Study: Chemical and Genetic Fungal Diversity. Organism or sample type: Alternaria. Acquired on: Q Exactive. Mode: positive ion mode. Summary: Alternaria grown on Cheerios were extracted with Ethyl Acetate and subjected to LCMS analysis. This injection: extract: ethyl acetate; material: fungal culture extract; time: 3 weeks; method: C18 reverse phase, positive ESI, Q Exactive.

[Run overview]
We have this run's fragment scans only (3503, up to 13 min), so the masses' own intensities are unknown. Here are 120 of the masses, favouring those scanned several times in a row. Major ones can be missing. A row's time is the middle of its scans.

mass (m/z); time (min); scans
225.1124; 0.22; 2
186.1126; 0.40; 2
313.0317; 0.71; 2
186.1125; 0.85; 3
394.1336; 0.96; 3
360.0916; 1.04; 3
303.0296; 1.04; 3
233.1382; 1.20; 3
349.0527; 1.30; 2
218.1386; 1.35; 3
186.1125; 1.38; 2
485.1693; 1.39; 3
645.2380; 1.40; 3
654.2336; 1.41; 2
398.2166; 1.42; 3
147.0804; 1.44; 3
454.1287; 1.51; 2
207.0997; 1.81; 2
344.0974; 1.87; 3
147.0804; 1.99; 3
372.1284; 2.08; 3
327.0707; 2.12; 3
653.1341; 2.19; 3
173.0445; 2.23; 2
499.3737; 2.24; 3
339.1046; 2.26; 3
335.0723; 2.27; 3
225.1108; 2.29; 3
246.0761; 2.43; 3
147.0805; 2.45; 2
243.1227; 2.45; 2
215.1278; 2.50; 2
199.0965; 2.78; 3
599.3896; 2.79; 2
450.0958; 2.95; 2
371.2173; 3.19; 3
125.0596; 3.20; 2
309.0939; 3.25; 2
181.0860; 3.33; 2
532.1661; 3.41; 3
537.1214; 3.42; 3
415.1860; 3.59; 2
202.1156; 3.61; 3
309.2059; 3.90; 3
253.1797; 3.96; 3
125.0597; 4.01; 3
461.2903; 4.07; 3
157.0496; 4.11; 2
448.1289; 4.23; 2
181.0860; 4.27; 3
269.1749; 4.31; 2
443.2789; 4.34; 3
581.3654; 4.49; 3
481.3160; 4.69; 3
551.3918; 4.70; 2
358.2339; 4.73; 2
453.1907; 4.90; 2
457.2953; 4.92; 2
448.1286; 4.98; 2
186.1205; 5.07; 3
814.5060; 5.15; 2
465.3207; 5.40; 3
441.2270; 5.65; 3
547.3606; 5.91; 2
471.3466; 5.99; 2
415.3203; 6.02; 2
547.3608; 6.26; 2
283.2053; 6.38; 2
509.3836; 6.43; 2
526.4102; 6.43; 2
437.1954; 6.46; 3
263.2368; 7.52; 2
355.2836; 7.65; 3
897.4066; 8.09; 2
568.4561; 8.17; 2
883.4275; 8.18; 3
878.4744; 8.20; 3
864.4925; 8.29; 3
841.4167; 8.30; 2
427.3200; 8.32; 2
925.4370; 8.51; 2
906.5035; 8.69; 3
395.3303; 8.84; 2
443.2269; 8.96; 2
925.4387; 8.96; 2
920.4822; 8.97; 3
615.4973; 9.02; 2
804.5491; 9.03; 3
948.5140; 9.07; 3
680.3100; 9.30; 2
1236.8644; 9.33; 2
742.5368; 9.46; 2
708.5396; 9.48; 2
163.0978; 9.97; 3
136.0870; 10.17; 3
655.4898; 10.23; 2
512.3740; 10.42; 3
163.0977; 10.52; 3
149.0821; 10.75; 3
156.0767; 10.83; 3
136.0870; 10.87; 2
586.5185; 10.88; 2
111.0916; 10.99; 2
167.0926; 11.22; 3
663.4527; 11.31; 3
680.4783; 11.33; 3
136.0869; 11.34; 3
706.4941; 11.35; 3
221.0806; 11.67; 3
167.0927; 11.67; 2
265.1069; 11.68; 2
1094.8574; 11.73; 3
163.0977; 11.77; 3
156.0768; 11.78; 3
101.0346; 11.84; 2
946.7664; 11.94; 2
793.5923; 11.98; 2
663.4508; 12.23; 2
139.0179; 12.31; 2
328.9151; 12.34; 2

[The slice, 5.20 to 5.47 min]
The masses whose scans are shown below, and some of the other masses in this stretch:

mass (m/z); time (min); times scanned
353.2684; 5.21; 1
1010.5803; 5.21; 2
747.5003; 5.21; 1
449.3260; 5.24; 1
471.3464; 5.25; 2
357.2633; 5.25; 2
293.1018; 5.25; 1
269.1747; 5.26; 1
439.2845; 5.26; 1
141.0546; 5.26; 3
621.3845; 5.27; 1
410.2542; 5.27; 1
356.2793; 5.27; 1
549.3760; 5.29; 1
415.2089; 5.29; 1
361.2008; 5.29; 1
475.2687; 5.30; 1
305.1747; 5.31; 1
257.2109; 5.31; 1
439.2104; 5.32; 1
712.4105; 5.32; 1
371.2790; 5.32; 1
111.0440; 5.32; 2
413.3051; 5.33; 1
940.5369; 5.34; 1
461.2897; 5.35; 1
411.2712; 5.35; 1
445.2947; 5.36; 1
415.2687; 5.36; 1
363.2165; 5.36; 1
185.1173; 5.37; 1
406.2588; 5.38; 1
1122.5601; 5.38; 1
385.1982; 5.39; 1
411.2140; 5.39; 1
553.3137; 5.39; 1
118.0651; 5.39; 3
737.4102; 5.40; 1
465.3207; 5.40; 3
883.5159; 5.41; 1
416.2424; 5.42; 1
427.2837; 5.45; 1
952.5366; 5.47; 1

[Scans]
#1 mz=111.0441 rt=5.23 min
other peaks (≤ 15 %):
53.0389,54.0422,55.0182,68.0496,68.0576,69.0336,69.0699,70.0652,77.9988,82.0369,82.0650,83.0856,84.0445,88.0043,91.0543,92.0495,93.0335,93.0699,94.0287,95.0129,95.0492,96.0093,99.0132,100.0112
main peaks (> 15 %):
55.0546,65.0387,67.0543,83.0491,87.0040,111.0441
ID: Composition C6H7O2+; not identified further.
Assigned peaks:
- 111.0441 = C6H7O2+ precursor
- 93.0335 = C6H5O+
- 83.0491 = C5H7O+
- 67.0543 = C5H7+
- 65.0387 = C5H5+
- 55.0546 = C4H7+
- 55.0182 = C3H3O+

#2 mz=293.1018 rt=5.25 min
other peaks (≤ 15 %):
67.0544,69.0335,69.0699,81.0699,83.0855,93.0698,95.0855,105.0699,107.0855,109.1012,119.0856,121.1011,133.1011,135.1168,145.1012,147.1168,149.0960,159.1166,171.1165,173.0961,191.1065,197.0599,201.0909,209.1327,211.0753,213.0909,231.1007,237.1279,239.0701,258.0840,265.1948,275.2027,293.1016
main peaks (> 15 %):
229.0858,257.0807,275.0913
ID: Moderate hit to Altenuene, COc1cc(O)c2c(c1)C1=CC(O)C(O)CC1(C)OC2=O; C15H16O6 as [M+H]+. The formula is firmer than the structure.
Assigned peaks:
- 293.1016 = C15H17O6+ precursor
- 275.0913 = C15H15O5+
- 257.0807 = C15H13O4+
- 239.0701 = C15H11O3+
- 231.1007 = C14H15O3+
- 229.0858 = C14H13O3+
- 213.0909 = C14H13O2+
- 211.0753 = C14H11O2+
- 201.0909 = C13H13O2+
- 69.0335 = C4H5O+

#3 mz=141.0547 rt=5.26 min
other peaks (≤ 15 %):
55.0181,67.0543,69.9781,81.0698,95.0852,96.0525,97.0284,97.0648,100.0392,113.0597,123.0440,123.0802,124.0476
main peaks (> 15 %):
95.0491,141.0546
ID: Composition C7H9O3+; not identified further.
Assigned peaks:
- 141.0546 = C7H9O3+ precursor
- 123.0440 = C7H7O2+
- 113.0597 = C6H9O2+
- 97.0648 = C6H9O+
- 97.0284 = C5H5O2+
- 95.0491 = C6H7O+
- 67.0543 = C5H7+
- 55.0181 = C3H3O+

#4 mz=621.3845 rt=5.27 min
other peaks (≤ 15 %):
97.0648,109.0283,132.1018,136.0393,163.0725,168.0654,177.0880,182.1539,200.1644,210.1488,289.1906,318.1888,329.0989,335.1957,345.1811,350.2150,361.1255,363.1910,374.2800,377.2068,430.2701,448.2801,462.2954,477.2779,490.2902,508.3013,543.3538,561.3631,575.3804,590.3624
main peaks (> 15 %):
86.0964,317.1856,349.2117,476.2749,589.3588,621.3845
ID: Precursor loses CH4O to 589.3588, C2H4O2 to 561.3631. Tentative formulas, best first: C32H53N4O8+, score 0.55. If right, neutral C32H52N4O8, [M+H]+. Assuming C32H53N4O8+: fragment formulas: 589.3588 C31H49N4O7+, 575.3804 C31H51N4O6+, 561.3631 C30H49N4O6+, 543.3538 C30H47N4O5+, 508.3013 C26H42N3O7+, 490.2902 C26H40N3O6+, 476.2749 C25H38N3O6+, 462.2954 C25H40N3O5+, 448.2801 C24H38N3O5+, 430.2701 C24H36N3O4+, 377.2068 C20H29N2O5+, 363.1910 C19H27N2O5+, 349.2117 C19H29N2O4+, 335.1957 C18H27N2O4+, 329.0989 C13H17N2O8+, 317.1856 C18H25N2O3+, 289.1906 C17H25N2O2+, 210.1488 C12H20NO2+, 200.1644 C11H22NO2+, 182.1539 C11H20NO+, 168.0654 C8H10NO3+, 136.0393 C7H6NO2+, 97.0648 C6H9O+, 86.0964 C5H12N+.

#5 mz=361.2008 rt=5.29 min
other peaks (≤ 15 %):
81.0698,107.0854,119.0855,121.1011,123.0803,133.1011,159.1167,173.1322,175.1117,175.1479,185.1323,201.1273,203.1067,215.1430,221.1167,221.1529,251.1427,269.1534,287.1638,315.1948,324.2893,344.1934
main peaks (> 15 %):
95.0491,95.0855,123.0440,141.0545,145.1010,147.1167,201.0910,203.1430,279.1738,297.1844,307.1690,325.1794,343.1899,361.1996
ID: Composition C21H29O5+; not identified further. Class: Prenol lipids.
Assigned peaks:
- 361.1996 = C21H29O5+ precursor
- 343.1899 = C21H27O4+
- 325.1794 = C21H25O3+
- 315.1948 = C20H27O3+
- 307.1690 = C21H23O2+
- 297.1844 = C20H25O2+
- 287.1638 = C18H23O3+
- 279.1738 = C20H23O+
- 269.1534 = C18H21O2+
- 251.1427 = C18H19O+
- 221.1529 = C14H21O2+
- 221.1167 = C13H17O3+
- 215.1430 = C15H19O+
- 203.1430 = C14H19O+
- 203.1067 = C13H15O2+
- 201.1273 = C14H17O+
- 201.0910 = C13H13O2+
- 185.1323 = C14H17+
- 175.1479 = C13H19+
- 175.1117 = C12H15O+
- 173.1322 = C13H17+
- 159.1167 = C12H15+
- 147.1167 = C11H15+
- 145.1010 = C11H13+
- 141.0545 = C7H9O3+
- 133.1011 = C10H13+
- 123.0803 = C8H11O+
- 123.0440 = C7H7O2+
- 119.0855 = C9H11+
- 107.0854 = C8H11+
- 95.0855 = C7H11+
- 95.0491 = C6H7O+
- 81.0698 = C6H9+

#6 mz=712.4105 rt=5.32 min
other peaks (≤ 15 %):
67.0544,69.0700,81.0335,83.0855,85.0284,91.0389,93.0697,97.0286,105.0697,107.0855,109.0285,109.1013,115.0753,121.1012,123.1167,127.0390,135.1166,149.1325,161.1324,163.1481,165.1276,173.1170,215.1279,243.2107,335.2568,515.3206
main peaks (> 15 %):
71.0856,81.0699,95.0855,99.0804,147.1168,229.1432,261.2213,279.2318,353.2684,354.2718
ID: Likely formula C33H58O15 ([M+NH4]+, ion C33H62NO15+).
Assigned peaks:
- 515.3206 = C27H47O9+
- 353.2684 = C21H37O4+
- 335.2568 = C21H35O3+
- 279.2318 = C18H31O2+
- 261.2213 = C18H29O+
- 243.2107 = C18H27+
- 229.1432 = C12H21O4+
- 215.1279 = C11H19O4+
- 173.1170 = C9H17O3+
- 165.1276 = C11H17O+
- 163.1481 = C12H19+
- 161.1324 = C12H17+
- 149.1325 = C11H17+
- 147.1168 = C11H15+
- 135.1166 = C10H15+
- 127.0390 = C6H7O3+
- 123.1167 = C9H15+
- 115.0753 = C6H11O2+
- 109.1013 = C8H13+
- 109.0285 = C6H5O2+
- 107.0855 = C8H11+
- 105.0697 = C8H9+
- 99.0804 = C6H11O+
- 97.0286 = C5H5O2+
- 95.0855 = C7H11+
- 93.0697 = C7H9+
- 91.0389 = C3H7O3+
- 85.0284 = C4H5O2+
- 83.0855 = C6H11+
- 81.0699 = C6H9+
- 81.0335 = C5H5O+
- 71.0856 = C5H11+
- 69.0700 = C5H9+
- 67.0544 = C5H7+

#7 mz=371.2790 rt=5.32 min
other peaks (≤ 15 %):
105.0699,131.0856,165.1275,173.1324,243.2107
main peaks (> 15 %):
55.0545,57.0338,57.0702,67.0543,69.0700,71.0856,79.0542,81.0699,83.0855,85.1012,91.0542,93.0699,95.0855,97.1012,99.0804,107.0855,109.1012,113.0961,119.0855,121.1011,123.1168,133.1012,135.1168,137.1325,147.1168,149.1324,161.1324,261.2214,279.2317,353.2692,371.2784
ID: Likely formula C21H38O5 ([M+H]+, ion C21H39O5+).
Assigned peaks:
- 371.2784 = C21H39O5+ precursor
- 353.2692 = C21H37O4+
- 279.2317 = C18H31O2+
- 261.2214 = C18H29O+
- 243.2107 = C18H27+
- 173.1324 = C13H17+
- 165.1275 = C11H17O+
- 161.1324 = C12H17+
- 149.1324 = C11H17+
- 147.1168 = C11H15+
- 137.1325 = C10H17+
- 135.1168 = C10H15+
- 133.1012 = C10H13+
- 131.0856 = C10H11+
- 123.1168 = C9H15+
- 119.0855 = C9H11+
- 113.0961 = C7H13O+
- 109.1012 = C8H13+
- 107.0855 = C8H11+
- 105.0699 = C8H9+
- 99.0804 = C6H11O+
- 97.1012 = C7H13+
- 95.0855 = C7H11+
- 93.0699 = C7H9+
- 91.0542 = C7H7+
- 85.1012 = C6H13+
- 83.0855 = C6H11+
- 81.0699 = C6H9+
- 79.0542 = C6H7+
- 71.0856 = C5H11+
- 69.0700 = C5H9+
- 67.0543 = C5H7+
- 57.0702 = C4H9+
- 57.0338 = C3H5O+
- 55.0545 = C4H7+

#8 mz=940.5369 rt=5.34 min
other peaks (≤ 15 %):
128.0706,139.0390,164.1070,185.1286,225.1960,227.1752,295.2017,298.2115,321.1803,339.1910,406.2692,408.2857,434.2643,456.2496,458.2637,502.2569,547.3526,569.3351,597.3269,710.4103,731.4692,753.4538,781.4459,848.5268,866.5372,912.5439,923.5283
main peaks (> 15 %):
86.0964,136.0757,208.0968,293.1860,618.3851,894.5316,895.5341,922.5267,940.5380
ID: Precursor loses H2O to 922.5267, CH2O2 to 894.5316. Fragments with one fitting formula: 164.1070 C10H14NO+, 139.0390 C7H7O3+, 136.0757 C8H10NO+, 128.0706 C6H10NO2+, 86.0964 C5H12N+. Often a marker: 136.0757 (tyrosine immonium), 86.0964 (leucine or isoleucine immonium); isomers are possible.

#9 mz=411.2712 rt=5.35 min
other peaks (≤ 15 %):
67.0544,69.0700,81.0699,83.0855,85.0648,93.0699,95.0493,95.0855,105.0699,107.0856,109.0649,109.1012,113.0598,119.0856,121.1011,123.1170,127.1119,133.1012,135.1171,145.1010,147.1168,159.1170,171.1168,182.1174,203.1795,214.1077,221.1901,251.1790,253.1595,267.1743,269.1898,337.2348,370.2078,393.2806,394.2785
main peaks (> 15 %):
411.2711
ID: Fragments with one fitting formula: 171.1168 C13H15+, 159.1170 C12H15+, 147.1168 C11H15+, 145.1010 C11H13+, 135.1171 C10H15+, 133.1012 C10H13+, 127.1119 C8H15O+, 123.1170 C9H15+, 119.0856 C9H11+, 113.0598 C6H9O2+, 109.1012 C8H13+, 109.0649 C7H9O+, 107.0856 C8H11+, 105.0699 C8H9+, 95.0855 C7H11+, 95.0493 C6H7O+, 93.0699 C7H9+, 85.0648 C5H9O+, 83.0855 C6H11+, 81.0699 C6H9+, 69.0700 C5H9+, 67.0544 C5H7+. Tentative formulas, best first: C27H39OS+, score 0.45.

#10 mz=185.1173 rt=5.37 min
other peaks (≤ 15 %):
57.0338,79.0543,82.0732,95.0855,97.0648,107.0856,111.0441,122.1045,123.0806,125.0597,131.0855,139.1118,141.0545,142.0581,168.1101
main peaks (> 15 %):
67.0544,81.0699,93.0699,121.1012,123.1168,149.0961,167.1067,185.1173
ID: Composition C10H17O3+; not identified further.
Assigned peaks:
- 185.1173 = C10H17O3+ precursor
- 167.1067 = C10H15O2+
- 149.0961 = C10H13O+
- 139.1118 = C9H15O+
- 131.0855 = C10H11+
- 125.0597 = C7H9O2+
- 123.1168 = C9H15+
- 111.0441 = C6H7O2+
- 95.0855 = C7H11+
- 93.0699 = C7H9+
- 81.0699 = C6H9+
- 79.0543 = C6H7+
- 67.0544 = C5H7+

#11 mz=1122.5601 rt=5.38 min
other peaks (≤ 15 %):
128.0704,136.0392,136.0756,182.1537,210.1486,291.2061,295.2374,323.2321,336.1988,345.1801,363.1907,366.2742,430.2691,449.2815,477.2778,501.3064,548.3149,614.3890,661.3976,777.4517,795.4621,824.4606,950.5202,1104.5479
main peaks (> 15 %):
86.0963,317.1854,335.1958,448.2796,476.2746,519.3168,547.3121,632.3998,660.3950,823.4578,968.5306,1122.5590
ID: Precursor loses H2O to 1104.5479. Fragments with one fitting formula: 136.0756 C8H10NO+, 86.0963 C5H12N+. Often a marker: 86.0963 (leucine or isoleucine immonium); isomers are possible.

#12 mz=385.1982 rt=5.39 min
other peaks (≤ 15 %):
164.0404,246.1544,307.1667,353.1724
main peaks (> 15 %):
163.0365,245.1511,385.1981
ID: Likely formula C21H30O5 ([M+Na]+, ion C21H30NaO5+).
Assigned peaks:
- 385.1981 = C21H30NaO5+ precursor
- 353.1724 = C20H26NaO4+
- 245.1511 = C14H22NaO2+
- 163.0365 = C7H8NaO3+
Chance of each structure for C21H30O5 [M+Na]+:
- Talarolutin A, CC1CC(=O)C2=C(O1)OC1(C)CCC3C(C)(C)C(O)CC(=O)C3(C)C1C2 (0.06)
- CC1CC(=O)C2=C(O1)OC1(C)CCC3(O)C(C)(C)CCC(=O)C3(C)C1C2 (0.04)
- other (0.90)

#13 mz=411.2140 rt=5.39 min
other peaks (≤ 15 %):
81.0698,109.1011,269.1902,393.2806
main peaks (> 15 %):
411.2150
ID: Ion formula probably C23H32NaO5+.
Assigned peaks:
- 411.2150 = C23H32NaO5+ precursor
- 269.1902 = C19H25O+
- 109.1011 = C8H13+
- 81.0698 = C6H9+
Chance of each structure for C23H32O5 [M+Na]+:
- CC(=O)OCC12CCCC=C1C(OC(C)=O)CC1C3CCC(=O)C3(C)CCC12 (0.28)
- other (0.72)

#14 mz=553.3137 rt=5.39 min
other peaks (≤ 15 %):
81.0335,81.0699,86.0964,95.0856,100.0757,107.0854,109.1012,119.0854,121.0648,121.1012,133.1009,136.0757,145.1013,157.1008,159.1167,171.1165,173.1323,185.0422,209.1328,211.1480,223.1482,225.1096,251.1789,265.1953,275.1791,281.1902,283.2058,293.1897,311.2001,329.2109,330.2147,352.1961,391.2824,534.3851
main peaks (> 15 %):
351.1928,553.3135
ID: Fragments with one fitting formula: 173.1323 C13H17+, 171.1165 C13H15+, 159.1167 C12H15+, 145.1013 C11H13+, 136.0757 C8H10NO+, 133.1009 C10H13+, 119.0854 C9H11+, 107.0854 C8H11+, 100.0757 C5H10NO+, 95.0856 C7H11+, 86.0964 C5H12N+, 81.0335 C5H5O+.

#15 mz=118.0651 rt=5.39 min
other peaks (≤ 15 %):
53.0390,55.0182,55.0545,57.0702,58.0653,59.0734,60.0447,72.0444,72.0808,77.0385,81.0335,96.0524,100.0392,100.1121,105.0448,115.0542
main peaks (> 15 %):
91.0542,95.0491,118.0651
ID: Composition C8H8N+; not identified further. This scan alone may not settle the call.

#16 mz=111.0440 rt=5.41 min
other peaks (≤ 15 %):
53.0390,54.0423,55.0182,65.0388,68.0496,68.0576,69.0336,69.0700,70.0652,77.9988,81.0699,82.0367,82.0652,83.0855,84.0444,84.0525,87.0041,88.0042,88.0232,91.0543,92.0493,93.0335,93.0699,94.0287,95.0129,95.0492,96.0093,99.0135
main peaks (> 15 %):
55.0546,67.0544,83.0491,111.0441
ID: Composition C6H7O2+; not identified further.
Assigned peaks:
- 111.0441 = C6H7O2+ precursor
- 93.0335 = C6H5O+
- 83.0491 = C5H7O+
- 69.0336 = C4H5O+
- 67.0544 = C5H7+
- 65.0388 = C5H5+
- 55.0546 = C4H7+
- 55.0182 = C3H3O+

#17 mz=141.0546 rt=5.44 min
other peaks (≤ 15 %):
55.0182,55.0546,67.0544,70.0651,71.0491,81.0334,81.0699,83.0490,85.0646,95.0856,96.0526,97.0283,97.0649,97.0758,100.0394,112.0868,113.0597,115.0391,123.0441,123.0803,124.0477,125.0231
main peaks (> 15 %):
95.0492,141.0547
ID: Composition C7H9O3+; not identified further.
Assigned peaks:
- 141.0547 = C7H9O3+ precursor
- 123.0441 = C7H7O2+
- 115.0391 = C5H7O3+
- 113.0597 = C6H9O2+
- 97.0649 = C6H9O+
- 97.0283 = C5H5O2+
- 95.0492 = C6H7O+
- 71.0491 = C4H7O+
- 67.0544 = C5H7+
- 55.0182 = C3H3O+

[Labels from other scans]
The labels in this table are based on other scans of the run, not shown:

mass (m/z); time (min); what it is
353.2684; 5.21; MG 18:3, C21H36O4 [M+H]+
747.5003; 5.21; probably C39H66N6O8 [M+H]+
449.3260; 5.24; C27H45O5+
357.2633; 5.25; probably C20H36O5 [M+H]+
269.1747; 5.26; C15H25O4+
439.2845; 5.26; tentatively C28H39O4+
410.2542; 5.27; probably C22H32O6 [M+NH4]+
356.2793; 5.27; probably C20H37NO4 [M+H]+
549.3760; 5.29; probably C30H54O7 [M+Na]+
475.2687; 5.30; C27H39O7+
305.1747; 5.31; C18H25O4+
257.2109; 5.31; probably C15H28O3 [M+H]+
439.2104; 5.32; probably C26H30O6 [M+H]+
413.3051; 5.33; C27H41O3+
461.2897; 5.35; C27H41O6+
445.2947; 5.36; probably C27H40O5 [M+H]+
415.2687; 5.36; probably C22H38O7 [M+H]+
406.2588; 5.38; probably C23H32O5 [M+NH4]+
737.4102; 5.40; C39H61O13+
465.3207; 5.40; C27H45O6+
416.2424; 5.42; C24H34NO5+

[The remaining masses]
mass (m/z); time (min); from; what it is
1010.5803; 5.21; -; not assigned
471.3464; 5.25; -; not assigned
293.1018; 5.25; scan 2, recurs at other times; tentatively Altenuene or an isomer, C15H16O6 [M+H]+ (perhaps background, or a peak's tail)
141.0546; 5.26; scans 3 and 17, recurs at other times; C7H9O3+ (perhaps background, or a peak's tail)
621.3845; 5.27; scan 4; not assigned
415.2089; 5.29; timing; probably [M+Na]+ of the molecule that gives 410.2542 (C22H32O6)
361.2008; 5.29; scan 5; C21H29O5+
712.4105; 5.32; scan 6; probably C33H58O15 [M+NH4]+
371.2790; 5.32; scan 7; probably C21H38O5 [M+H]+
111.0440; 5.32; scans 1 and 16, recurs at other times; C6H7O2+ (perhaps background, or a peak's tail)
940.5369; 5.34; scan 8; not assigned
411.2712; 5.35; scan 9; not assigned
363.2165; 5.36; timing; probably [M+H]+ of the molecule that gives 385.1982 (C21H30O5)
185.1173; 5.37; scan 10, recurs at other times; C10H17O3+ (perhaps background, or a peak's tail)
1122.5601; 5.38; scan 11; not assigned
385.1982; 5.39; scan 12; probably C21H30O5 [M+Na]+
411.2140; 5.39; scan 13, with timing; probably [M+Na]+ of the molecule that gives 406.2588 (C23H32O5)
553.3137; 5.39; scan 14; not assigned
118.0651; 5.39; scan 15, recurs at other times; probably C8H8N+ (perhaps background, or a peak's tail)
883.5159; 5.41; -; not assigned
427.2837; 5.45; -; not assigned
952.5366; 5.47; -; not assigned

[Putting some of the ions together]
- At 5.27 min, 2 masses probably come from one molecule, C22H32O6: 410.2542 [M+NH4]+ and 415.2089 [M+Na]+.
- At 5.38 min, 2 masses probably come from one molecule, C23H32O5: 406.2588 [M+NH4]+ and 411.2140 [M+Na]+.
- At 5.39 min, 2 masses probably come from one molecule, C21H30O5: 385.1982 [M+Na]+ and 363.2165 [M+H]+.